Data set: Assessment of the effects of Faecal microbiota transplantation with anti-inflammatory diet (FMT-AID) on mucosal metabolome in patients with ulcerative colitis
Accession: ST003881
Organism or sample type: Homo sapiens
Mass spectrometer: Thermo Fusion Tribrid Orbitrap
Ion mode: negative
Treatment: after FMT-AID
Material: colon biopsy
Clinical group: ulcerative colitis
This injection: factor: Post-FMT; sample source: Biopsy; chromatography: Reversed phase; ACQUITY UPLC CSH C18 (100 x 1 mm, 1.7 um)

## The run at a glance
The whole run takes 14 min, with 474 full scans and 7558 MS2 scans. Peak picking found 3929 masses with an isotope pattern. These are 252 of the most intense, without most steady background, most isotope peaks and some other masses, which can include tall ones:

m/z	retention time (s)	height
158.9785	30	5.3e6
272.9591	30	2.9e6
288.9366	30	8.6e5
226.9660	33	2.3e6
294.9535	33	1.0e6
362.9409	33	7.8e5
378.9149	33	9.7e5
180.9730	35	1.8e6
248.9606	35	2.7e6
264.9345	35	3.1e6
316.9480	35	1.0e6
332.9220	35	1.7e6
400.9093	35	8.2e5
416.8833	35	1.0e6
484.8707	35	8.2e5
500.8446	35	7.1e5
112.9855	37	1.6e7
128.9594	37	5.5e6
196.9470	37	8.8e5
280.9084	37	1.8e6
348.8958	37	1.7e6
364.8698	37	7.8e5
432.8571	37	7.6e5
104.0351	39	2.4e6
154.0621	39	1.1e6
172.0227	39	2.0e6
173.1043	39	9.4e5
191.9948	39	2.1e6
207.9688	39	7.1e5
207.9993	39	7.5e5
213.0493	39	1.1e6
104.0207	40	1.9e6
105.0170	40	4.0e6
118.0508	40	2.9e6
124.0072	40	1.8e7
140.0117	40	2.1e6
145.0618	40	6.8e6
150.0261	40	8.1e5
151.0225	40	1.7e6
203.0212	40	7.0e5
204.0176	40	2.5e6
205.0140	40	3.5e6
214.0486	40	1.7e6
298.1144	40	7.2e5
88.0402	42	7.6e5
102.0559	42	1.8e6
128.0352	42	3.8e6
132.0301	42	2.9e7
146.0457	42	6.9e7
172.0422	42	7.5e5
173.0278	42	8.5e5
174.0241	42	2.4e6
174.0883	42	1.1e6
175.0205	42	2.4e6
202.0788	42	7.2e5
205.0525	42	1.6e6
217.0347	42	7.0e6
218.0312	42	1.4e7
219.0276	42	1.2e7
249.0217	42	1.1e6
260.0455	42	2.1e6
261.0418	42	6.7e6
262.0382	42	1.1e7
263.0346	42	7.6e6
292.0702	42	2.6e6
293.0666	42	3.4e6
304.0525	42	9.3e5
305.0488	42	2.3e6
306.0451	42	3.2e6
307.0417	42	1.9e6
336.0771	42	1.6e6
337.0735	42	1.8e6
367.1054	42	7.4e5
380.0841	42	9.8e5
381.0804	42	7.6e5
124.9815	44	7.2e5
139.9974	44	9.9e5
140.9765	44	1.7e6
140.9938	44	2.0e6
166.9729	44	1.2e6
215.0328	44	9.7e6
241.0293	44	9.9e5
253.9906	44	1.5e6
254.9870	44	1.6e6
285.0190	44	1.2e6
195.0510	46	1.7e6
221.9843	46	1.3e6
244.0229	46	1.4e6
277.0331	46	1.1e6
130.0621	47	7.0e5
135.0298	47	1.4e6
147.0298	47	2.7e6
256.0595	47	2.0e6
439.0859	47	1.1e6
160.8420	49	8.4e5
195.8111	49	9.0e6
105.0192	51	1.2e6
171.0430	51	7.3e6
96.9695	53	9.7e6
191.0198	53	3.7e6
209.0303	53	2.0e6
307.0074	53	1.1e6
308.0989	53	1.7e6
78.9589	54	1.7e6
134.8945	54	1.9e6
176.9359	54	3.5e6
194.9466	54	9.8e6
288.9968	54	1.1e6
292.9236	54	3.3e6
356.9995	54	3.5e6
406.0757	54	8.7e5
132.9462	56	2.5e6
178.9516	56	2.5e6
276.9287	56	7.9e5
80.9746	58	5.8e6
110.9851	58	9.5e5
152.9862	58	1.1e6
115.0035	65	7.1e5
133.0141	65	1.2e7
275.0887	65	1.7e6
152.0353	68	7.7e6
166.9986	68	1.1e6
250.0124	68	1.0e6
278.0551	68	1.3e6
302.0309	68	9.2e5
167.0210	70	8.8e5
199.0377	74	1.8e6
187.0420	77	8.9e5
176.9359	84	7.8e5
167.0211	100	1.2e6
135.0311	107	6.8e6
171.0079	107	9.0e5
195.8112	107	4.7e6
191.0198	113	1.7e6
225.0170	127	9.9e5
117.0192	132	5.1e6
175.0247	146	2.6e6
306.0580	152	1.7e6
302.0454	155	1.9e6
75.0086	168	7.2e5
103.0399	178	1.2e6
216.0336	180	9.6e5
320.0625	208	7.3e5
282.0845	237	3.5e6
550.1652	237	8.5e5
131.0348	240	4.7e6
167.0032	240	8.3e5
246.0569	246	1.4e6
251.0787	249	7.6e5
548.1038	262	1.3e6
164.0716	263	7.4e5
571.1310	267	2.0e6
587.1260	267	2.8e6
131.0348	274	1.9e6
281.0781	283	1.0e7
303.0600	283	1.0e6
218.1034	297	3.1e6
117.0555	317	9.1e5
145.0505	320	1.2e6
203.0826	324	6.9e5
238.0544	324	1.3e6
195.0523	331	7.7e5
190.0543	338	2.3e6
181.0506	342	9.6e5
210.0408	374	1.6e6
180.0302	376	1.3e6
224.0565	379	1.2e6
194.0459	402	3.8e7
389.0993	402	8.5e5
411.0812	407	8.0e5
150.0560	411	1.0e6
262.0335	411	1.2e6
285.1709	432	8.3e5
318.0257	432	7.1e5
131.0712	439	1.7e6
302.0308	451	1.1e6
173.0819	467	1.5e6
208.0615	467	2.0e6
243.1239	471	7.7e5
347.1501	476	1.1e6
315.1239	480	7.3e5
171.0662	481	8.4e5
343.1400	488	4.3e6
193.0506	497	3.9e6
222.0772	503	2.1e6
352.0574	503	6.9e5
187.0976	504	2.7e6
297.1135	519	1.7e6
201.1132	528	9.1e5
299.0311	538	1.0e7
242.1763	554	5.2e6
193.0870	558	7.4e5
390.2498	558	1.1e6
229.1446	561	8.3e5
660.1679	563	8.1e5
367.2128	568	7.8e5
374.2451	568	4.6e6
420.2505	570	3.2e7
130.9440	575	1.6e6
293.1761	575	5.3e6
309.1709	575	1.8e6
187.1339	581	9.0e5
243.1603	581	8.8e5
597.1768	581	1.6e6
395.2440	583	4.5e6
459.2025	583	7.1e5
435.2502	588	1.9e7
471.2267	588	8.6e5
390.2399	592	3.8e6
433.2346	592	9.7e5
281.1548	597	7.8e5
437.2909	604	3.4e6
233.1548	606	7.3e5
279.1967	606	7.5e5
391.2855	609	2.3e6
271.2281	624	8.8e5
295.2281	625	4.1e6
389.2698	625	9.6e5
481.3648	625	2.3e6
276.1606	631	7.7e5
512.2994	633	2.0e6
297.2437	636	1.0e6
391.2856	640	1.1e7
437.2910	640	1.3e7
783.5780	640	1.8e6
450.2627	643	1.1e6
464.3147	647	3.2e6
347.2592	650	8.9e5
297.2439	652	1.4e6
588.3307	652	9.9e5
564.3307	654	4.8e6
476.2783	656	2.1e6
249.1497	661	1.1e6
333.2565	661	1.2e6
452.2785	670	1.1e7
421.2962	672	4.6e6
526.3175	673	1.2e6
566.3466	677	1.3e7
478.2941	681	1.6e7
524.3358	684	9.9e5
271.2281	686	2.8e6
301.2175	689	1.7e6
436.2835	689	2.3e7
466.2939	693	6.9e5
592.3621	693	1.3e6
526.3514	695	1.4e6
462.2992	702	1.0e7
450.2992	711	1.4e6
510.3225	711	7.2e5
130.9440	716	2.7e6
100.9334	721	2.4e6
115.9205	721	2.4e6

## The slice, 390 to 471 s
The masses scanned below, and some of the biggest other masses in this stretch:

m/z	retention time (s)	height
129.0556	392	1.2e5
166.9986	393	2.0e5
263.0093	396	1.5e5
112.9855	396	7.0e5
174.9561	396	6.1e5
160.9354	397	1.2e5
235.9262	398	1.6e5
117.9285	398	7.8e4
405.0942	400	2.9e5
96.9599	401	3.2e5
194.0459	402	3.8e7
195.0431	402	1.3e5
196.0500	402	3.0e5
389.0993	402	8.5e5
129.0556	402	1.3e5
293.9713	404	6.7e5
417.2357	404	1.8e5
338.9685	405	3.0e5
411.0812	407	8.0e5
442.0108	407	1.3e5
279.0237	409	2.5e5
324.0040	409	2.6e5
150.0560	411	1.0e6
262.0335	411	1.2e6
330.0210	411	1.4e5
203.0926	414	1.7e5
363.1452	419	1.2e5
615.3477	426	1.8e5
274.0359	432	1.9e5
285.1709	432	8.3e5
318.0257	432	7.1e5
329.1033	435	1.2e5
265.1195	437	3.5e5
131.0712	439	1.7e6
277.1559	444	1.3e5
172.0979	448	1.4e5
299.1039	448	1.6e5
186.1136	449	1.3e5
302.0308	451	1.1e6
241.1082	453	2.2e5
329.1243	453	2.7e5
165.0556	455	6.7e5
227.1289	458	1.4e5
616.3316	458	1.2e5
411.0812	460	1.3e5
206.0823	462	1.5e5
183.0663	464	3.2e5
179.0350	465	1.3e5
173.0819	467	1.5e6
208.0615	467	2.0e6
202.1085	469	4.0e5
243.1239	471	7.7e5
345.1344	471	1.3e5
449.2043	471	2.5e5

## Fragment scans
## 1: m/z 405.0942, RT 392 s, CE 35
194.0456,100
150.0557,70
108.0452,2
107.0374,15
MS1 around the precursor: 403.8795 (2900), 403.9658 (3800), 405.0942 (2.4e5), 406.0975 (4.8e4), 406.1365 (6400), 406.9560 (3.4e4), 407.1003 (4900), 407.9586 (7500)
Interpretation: C18H17N2O9- fits the precursor's mass; [M-H]- of C18H18N2O9. Structure not assigned.
Assigned peaks: 107.0374: C6H5NO-• | 150.0557: C8H8NO2- | 194.0456: C9H8NO4-

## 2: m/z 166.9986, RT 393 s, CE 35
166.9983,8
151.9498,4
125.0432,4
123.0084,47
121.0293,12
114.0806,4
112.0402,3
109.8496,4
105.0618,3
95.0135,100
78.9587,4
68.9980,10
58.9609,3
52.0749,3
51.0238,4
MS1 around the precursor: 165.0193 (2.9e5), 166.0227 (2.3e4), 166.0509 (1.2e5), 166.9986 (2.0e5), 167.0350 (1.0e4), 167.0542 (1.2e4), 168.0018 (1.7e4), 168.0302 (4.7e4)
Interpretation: Likely formula C7H4O5 ([M-H]-, ion C7H3O5-). (p = 0.95).
Assigned peaks: 51.0238: C4H3- | 68.9980: C3HO2- (C4H2O3 lost) | 95.0135: C5H3O2- (C2O3 lost) | 166.9983: C7H3O5- (precursor)
Candidates for C7H4O5 [M-H]-, with the chance of each: 6-hydroxy-3,4-dioxocyclohexa-1,5-diene-1-carboxylic acid, O=C(O)C1=CC(=O)C(=O)C=C1O, p=37% | 6-formyl-4-oxopyran-2-carboxylic acid, O=Cc1cc(=O)cc(C(=O)O)o1, p=10% | 2-oxo-3-(5-oxofuran-2-ylidene)propanoic acid, O=C1C=CC(=CC(=O)C(=O)O)O1, p=7% | 3-(2,5-dioxofuran-3-yl)prop-2-enoic acid, O=C(O)C=CC1=CC(=O)OC1=O, p=4% | none of these, p=42%

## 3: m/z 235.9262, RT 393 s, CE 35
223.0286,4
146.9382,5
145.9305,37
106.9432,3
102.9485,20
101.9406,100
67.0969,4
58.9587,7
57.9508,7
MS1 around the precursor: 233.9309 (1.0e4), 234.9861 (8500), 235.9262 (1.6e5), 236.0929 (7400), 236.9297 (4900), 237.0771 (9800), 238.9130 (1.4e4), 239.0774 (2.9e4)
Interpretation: Likely inorganic or metal-containing ion. (p = 0.80)

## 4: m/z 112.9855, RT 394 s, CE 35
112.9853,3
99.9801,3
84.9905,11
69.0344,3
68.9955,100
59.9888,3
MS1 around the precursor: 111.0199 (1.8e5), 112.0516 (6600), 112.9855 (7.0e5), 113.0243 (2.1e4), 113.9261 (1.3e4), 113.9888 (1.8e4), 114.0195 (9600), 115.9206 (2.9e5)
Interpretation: Likely Trifluoroacetic acid, O=C(O)C(F)(F)F (C2HF3O2, [M-H]-). (p = 0.81). Class: Carboxylic acids and derivatives.
Assigned peaks: 68.9955: CF3- (CO2 lost) | 84.9905: CF3O- (CO lost) | 112.9853: C2F3O2- (precursor)
Candidates for C2HF3O2 [M-H]-, with the chance of each: Trifluoroacetic acid, O=C(O)C(F)(F)F, p=81% | none of these, p=19%

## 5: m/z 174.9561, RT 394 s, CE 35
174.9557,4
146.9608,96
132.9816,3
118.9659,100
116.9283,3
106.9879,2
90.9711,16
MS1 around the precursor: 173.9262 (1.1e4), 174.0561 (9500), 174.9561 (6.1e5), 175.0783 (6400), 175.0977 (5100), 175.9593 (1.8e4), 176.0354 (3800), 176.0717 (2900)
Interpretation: Probably not a sample metabolite as such: calcium adduct ion, CaC3H3O6-. (p = 0.89)

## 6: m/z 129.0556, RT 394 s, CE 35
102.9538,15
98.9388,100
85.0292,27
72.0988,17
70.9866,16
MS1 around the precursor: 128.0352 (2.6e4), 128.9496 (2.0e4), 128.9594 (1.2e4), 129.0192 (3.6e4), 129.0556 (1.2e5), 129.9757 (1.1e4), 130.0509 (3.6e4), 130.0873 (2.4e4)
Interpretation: Best ion formula, uncertain: C6H9O3-. Much of the strong signal is not assigned to this ion.

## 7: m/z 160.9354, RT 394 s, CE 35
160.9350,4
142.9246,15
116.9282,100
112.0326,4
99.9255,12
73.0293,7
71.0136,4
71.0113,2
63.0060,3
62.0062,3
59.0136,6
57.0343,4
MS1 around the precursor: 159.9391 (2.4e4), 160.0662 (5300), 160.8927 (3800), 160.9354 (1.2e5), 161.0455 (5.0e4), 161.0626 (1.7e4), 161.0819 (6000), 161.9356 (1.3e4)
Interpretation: Likely inorganic or metal-containing ion. (p = 0.80)

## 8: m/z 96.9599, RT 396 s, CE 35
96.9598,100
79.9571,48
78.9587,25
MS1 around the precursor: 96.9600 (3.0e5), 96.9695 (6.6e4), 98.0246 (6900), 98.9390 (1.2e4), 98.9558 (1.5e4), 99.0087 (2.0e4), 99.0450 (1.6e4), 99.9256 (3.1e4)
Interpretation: Likely inorganic or metal-containing ion. (p = 0.65)

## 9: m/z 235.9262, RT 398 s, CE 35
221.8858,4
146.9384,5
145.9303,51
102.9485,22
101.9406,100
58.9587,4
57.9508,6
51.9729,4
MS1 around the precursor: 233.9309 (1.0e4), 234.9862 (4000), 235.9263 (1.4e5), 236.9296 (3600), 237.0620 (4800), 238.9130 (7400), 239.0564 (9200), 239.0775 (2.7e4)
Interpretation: Likely inorganic or metal-containing ion. (p = 0.80)

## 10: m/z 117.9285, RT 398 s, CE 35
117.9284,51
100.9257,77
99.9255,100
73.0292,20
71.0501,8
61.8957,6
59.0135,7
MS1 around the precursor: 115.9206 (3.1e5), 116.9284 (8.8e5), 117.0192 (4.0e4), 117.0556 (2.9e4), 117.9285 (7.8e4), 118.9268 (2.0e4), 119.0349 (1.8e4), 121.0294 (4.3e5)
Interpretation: Likely inorganic or metal-containing ion. (p = 0.80)

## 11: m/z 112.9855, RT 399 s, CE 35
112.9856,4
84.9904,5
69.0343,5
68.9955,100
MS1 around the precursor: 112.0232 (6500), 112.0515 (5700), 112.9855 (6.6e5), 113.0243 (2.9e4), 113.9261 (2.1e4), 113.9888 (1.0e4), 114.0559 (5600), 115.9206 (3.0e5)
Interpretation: Likely Trifluoroacetic acid, O=C(O)C(F)(F)F (C2HF3O2, [M-H]-). (p = 0.81). Class: Carboxylic acids and derivatives.
Assigned peaks: 68.9955: CF3- (CO2 lost) | 84.9904: CF3O- (CO lost) | 112.9856: C2F3O2- (precursor)
Candidates for C2HF3O2 [M-H]-, with the chance of each: Trifluoroacetic acid, O=C(O)C(F)(F)F, p=81% | none of these, p=19%

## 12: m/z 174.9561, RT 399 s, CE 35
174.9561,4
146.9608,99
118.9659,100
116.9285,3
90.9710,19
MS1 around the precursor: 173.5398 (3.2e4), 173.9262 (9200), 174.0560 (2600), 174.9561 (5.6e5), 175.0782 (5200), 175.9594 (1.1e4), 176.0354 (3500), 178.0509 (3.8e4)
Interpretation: Probably not a sample metabolite as such: calcium adduct ion, CaC3H3O6-. (p = 0.89)

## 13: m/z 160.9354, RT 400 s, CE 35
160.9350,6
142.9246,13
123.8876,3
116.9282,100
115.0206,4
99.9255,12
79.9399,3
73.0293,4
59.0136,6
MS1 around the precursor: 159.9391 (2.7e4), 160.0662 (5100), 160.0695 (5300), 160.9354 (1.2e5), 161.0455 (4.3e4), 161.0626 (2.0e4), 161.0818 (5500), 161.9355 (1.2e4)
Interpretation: Likely inorganic or metal-containing ion. (p = 0.80)

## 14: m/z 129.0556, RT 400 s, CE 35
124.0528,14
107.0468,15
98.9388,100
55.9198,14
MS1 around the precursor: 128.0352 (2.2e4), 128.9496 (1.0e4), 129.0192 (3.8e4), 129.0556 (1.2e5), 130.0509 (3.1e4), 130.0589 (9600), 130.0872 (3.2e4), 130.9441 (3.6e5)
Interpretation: Best ion formula, uncertain: C6H9O3-. Much of the strong signal is not assigned to this ion.

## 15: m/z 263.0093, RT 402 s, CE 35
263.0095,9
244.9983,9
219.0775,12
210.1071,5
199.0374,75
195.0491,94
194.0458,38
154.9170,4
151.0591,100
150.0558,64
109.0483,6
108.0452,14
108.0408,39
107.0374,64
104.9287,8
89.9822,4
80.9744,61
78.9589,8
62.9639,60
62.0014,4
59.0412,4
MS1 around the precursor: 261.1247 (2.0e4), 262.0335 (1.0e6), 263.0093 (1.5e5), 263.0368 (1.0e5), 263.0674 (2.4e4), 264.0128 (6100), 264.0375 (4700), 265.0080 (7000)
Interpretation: Likely inorganic or metal-containing ion. This scan alone may not settle the call. (p = 0.78)

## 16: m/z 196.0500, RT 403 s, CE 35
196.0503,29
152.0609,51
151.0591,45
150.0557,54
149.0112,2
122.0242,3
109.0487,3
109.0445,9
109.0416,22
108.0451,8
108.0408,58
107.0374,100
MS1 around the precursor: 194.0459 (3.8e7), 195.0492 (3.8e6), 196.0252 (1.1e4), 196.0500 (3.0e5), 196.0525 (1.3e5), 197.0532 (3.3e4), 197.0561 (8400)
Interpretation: Mass differences fit CO2 to 152.0609.

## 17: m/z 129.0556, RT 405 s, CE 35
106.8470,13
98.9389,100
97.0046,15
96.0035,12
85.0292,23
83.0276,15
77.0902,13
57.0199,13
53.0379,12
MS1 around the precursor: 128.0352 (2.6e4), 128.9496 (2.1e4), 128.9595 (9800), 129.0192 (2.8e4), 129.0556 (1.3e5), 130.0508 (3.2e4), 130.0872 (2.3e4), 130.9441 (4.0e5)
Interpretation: Best ion formula, uncertain: C6H9O3-. Much of the strong signal is not assigned to this ion.

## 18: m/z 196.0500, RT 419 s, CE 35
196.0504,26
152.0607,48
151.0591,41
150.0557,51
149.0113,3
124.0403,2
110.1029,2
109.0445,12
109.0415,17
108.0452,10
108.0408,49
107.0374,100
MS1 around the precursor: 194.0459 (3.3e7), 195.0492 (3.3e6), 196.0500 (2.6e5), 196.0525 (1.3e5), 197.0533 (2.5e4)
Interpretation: Mass differences fit CO2 to 152.0607.

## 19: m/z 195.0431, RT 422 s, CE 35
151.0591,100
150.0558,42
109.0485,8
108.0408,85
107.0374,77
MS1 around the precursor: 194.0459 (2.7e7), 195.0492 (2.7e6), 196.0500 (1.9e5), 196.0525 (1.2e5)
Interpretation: Composition C7H12ClO4-; not identified further. This ion alone may not settle the call. Much of the strong signal is not assigned to this ion. The spectrum may be mixed.

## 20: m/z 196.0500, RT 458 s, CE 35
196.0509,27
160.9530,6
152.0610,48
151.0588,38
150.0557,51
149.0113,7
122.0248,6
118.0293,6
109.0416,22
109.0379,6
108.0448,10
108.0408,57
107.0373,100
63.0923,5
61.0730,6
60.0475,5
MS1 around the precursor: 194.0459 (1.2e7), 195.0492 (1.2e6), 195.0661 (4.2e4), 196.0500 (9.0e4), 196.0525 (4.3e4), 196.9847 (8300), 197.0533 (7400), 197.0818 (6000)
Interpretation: Unassigned.

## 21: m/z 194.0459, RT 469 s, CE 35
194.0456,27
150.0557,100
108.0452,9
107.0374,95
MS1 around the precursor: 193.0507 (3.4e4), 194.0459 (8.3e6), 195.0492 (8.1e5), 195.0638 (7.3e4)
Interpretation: [M-H]- of C9H9NO4: N-Acetyl Mesalazine, CC(=O)Nc1ccc(O)c(C(=O)O)c1. (p = 0.96). Class: Benzene and substituted derivatives.
Assigned peaks: 107.0374: C6H5NO-• | 108.0452: C6H6NO- (C3H2O3 lost) | 150.0557: C8H8NO2- (CO2 lost) | 194.0456: C9H8NO4- (precursor)
Candidates for C9H9NO4 [M-H]-, with the chance of each: N-Acetyl Mesalazine, CC(=O)Nc1ccc(O)c(C(=O)O)c1, p=96% | none of these, p=4%

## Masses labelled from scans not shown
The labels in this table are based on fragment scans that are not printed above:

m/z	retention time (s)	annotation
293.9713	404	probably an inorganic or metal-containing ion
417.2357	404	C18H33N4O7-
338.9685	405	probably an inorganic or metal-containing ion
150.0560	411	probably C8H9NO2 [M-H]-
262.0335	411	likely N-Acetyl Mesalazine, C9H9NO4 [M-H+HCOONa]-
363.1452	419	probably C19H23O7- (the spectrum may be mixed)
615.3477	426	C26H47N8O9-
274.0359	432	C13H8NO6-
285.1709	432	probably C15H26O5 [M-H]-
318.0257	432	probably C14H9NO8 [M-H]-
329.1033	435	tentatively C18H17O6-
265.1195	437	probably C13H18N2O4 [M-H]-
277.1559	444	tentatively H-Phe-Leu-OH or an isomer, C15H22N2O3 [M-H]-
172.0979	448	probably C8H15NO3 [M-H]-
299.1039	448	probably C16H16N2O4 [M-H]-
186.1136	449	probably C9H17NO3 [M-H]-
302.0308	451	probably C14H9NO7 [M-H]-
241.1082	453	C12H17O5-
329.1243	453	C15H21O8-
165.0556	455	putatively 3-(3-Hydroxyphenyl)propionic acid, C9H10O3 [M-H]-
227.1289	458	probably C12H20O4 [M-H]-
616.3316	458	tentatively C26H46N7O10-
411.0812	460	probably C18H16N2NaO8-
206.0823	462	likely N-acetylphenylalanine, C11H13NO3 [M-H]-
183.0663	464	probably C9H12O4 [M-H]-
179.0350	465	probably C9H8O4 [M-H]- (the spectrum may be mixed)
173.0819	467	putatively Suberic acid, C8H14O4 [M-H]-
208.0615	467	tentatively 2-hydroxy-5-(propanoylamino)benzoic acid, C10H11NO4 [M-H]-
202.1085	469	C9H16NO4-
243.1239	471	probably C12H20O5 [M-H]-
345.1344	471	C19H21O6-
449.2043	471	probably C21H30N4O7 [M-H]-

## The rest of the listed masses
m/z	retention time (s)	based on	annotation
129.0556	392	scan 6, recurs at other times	tentatively C6H9O3- (the spectrum may be mixed) (perhaps background, or a peak's tail)
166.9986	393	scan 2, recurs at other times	probably C7H4O5 [M-H]- (perhaps background, or a peak's tail)
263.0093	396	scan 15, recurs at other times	probably an inorganic or metal-containing ion (perhaps background, or a peak's tail)
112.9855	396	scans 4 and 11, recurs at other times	likely Trifluoroacetic acid, C2HF3O2 [M-H]-, usually a lab contaminant (perhaps background, or a peak's tail)
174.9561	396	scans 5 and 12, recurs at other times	probably a calcium adduct ion (perhaps background, or a peak's tail)
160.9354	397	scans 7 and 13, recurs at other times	probably an inorganic or metal-containing ion (perhaps background, or a peak's tail)
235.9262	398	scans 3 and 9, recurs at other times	probably an inorganic or metal-containing ion (perhaps background, or a peak's tail)
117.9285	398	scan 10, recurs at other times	probably an inorganic or metal-containing ion (perhaps background, or a peak's tail)
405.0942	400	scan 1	probably C18H18N2O9 [M-H]-
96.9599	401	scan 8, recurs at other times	probably an inorganic or metal-containing ion (perhaps background, or a peak's tail)
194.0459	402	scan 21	N-Acetyl Mesalazine, C9H9NO4 [M-H]-
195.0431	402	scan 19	probably C7H12ClO4- (the spectrum may be mixed)
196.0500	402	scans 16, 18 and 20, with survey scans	probably an isotope peak of 194.0459
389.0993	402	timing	probably [2M-H]- of the molecule that gives 194.0459 (N-Acetyl Mesalazine)
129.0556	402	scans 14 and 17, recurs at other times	tentatively C6H9O3- (the spectrum may be mixed) (perhaps background, or a peak's tail)
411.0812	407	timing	probably [2M+Na-2H]- of the molecule that gives 194.0459 (N-Acetyl Mesalazine)
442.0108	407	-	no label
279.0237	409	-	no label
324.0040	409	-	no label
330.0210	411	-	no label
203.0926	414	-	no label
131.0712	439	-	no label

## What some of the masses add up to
- At 402 s, 3 masses probably come from one molecule, N-Acetyl Mesalazine (C9H9NO4): 194.0459 [M-H]-, 389.0993 [2M-H]- and 411.0812 [2M+Na-2H]-.